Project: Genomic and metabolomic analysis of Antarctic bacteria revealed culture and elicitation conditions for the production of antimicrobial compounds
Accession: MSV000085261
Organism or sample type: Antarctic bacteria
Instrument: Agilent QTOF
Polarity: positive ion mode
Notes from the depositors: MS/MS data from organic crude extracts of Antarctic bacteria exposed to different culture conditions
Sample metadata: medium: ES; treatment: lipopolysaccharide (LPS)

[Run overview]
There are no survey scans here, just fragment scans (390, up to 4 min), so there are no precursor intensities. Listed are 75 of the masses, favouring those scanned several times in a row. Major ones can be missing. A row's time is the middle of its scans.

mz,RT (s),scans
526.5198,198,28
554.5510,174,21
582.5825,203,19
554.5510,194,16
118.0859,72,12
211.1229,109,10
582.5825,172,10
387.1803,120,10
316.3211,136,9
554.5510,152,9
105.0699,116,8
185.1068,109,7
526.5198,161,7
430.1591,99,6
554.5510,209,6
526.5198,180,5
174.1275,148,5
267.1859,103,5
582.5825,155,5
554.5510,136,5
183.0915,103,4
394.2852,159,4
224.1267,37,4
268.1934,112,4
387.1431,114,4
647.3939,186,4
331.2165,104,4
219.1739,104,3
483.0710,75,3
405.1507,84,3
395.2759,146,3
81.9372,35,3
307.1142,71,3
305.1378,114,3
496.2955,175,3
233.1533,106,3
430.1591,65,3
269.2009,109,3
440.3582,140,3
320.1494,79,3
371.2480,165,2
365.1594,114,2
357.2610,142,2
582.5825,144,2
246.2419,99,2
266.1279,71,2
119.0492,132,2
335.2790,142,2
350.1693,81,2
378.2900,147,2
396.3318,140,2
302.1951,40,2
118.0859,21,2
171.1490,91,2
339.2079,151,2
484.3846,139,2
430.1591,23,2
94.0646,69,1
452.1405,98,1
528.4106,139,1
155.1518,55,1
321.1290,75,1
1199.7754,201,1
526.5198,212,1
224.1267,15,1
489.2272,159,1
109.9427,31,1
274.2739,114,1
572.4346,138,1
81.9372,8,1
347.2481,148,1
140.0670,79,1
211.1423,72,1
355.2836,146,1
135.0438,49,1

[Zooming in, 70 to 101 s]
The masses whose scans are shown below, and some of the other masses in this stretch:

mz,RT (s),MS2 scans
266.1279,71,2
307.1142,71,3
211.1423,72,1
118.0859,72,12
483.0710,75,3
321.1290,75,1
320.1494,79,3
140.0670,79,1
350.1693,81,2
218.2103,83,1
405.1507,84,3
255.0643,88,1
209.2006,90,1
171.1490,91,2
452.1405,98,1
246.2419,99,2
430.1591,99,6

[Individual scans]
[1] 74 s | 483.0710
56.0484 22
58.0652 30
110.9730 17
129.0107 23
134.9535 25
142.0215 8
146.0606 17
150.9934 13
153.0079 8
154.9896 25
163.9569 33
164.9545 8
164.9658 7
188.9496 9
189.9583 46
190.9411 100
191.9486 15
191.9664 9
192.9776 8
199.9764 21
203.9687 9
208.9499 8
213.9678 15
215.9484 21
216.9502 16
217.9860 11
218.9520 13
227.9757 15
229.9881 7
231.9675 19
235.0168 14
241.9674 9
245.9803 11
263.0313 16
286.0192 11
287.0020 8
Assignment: Reads as inorganic or metal-containing ion. This scan alone may not settle the call. Confidence 0.78.

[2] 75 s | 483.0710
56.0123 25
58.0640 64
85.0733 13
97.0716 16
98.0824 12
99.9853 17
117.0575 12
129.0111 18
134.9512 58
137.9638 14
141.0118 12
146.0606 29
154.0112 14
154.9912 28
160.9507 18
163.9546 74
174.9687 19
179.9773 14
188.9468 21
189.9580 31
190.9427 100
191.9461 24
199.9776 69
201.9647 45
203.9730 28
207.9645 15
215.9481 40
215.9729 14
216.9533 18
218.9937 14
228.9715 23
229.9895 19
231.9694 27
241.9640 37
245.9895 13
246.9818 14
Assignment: Reads as inorganic or metal-containing ion. This scan alone may not settle the call. Confidence 0.78.

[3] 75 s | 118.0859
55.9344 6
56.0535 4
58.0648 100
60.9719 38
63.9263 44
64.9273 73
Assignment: Composition C5H12NO2+; not identified further. Much of the strong signal is not assigned to this ion.

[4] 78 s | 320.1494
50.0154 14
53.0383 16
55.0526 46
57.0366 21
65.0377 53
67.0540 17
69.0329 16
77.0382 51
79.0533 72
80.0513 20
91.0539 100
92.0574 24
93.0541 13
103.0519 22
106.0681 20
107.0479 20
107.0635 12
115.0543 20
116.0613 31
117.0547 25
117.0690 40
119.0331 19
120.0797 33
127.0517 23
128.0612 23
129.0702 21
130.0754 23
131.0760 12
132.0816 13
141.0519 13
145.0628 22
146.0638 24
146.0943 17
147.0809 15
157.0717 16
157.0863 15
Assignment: Ion formula probably C17H22NO5+. Confidence 0.57.
Assigned peaks:
- m/z 157.0863 C8H13O3+
- m/z 147.0809 C10H11O+
- m/z 145.0628 C10H9O+
- m/z 132.0816 C9H10N+
- m/z 129.0702 C10H9+
- m/z 120.0797 C8H10N+
- m/z 119.0331 C4H7O4+
- m/z 117.0690 C9H9+
- m/z 117.0547 C5H9O3+
- m/z 115.0543 C9H7+
- m/z 107.0479 C7H7O+
- m/z 93.0541 C3H9O3+
- m/z 91.0539 C7H7+
- m/z 79.0533 C6H7+
- m/z 77.0382 C6H5+
- m/z 69.0329 C4H5O+
- m/z 67.0540 C5H7+
- m/z 65.0377 C5H5+
- m/z 55.0526 C4H7+
- m/z 53.0383 C4H5+

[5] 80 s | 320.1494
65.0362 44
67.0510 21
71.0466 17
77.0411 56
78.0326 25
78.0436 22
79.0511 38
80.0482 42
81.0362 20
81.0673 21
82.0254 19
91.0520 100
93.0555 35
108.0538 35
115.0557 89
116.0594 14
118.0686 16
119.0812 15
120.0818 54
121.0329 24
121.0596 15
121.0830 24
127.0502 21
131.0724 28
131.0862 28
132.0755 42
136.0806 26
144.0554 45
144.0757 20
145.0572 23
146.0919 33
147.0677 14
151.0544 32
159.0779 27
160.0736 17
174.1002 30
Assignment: Composition C17H22NO5+; not identified further. This scan alone may not settle the call. Much of the strong signal is not assigned to this ion.

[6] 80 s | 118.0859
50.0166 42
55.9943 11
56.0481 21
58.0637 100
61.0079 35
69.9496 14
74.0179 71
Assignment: Composition C5H12NO2+; not identified further.

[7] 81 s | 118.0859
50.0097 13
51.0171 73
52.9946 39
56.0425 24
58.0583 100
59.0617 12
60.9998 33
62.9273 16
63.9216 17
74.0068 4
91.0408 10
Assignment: Composition C5H12NO2+; not identified further. Much of the strong signal is not assigned to this ion.

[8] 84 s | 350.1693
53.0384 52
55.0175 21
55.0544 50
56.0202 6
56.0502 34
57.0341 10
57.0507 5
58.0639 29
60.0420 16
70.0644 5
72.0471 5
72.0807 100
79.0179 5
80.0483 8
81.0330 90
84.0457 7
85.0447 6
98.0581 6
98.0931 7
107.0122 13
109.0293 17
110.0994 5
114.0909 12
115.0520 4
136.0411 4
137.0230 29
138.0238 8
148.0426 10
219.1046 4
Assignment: Low-mass fragments fit 84.0457 C4H6NO+, 72.0807 C4H10N+, 70.0644 C4H8N+, 58.0639 C3H8N+, 57.0341 C3H5O+, 56.0502 C3H6N+, 55.0544 C4H7+, 55.0175 C3H3O+. Tentative formulas, best first: C17H24N3O5+ 0.21. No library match.

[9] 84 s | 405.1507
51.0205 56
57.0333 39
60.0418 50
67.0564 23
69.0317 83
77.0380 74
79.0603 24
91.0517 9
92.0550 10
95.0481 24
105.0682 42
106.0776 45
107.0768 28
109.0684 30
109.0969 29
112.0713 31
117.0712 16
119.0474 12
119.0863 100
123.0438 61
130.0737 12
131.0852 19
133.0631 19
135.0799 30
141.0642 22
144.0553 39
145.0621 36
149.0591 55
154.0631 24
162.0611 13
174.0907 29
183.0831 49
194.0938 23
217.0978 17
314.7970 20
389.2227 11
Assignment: Low-mass fragments fit 131.0852 C10H11+, 57.0333 C3H5O+. No formula scored well. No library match.

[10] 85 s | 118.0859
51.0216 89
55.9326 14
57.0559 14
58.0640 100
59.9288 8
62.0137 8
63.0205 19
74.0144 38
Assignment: Ion formula probably C5H12NO2+. Confidence 0.67.
Assigned peaks:
- m/z 58.0640 C3H8N+
- m/z 51.0216 C4H3+

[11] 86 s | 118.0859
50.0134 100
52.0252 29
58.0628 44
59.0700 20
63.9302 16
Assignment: Composition C5H12NO2+; not identified further. This scan alone may not settle the call. Much of the strong signal is not assigned to this ion.

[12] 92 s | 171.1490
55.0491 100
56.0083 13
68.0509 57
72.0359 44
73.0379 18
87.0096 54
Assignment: Composition C9H19N2O+; not identified further. This scan alone may not settle the call. Much of the strong signal is not assigned to this ion.

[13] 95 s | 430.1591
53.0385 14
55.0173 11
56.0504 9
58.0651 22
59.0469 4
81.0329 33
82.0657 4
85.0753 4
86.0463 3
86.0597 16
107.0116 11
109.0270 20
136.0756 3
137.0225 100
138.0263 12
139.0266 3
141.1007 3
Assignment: Low-mass fragments fit 86.0597 C4H8NO+, 58.0651 C3H8N+, 56.0504 C3H6N+, 55.0173 C3H3O+, 53.0385 C4H5+. Tentative formulas, best first: C21H24N3O7+ 0.31. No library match.

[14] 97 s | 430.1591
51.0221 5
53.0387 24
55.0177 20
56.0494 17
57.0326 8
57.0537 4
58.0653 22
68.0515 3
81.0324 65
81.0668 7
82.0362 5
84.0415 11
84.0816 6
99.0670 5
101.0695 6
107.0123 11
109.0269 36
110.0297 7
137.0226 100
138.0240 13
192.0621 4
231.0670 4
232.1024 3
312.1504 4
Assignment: Low-mass fragments fit 101.0695 C4H9N2O+, 84.0816 C5H10N+, 58.0653 C3H8N+, 57.0326 C3H5O+, 56.0494 C3H6N+, 55.0177 C3H3O+, 53.0387 C4H5+. No formula scored well. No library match.

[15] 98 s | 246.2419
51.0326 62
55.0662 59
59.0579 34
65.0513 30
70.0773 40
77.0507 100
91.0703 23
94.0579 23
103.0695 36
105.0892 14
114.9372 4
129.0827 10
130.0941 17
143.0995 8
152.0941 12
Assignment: Ion formula probably C14H32NO2+. This scan alone may not settle the call. Much of the strong signal is not assigned to this ion.

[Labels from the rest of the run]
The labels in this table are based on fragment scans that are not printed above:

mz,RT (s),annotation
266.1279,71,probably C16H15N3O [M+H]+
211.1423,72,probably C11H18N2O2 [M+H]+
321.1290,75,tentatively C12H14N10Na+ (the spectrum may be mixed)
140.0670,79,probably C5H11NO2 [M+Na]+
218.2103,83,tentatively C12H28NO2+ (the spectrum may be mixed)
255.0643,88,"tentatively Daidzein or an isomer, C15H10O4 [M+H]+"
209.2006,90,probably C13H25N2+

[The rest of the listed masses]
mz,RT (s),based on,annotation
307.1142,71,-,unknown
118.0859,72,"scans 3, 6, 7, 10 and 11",probably C5H12NO2+ (the spectrum may be mixed)
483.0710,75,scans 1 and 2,probably an inorganic or metal-containing ion
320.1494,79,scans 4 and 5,tentatively C17H22NO5+
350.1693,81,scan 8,unknown
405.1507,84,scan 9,unknown
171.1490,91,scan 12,probably C9H19N2O+ (the spectrum may be mixed)
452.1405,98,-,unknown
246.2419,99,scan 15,tentatively C14H32NO2+ (the spectrum may be mixed)
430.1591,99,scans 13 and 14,unknown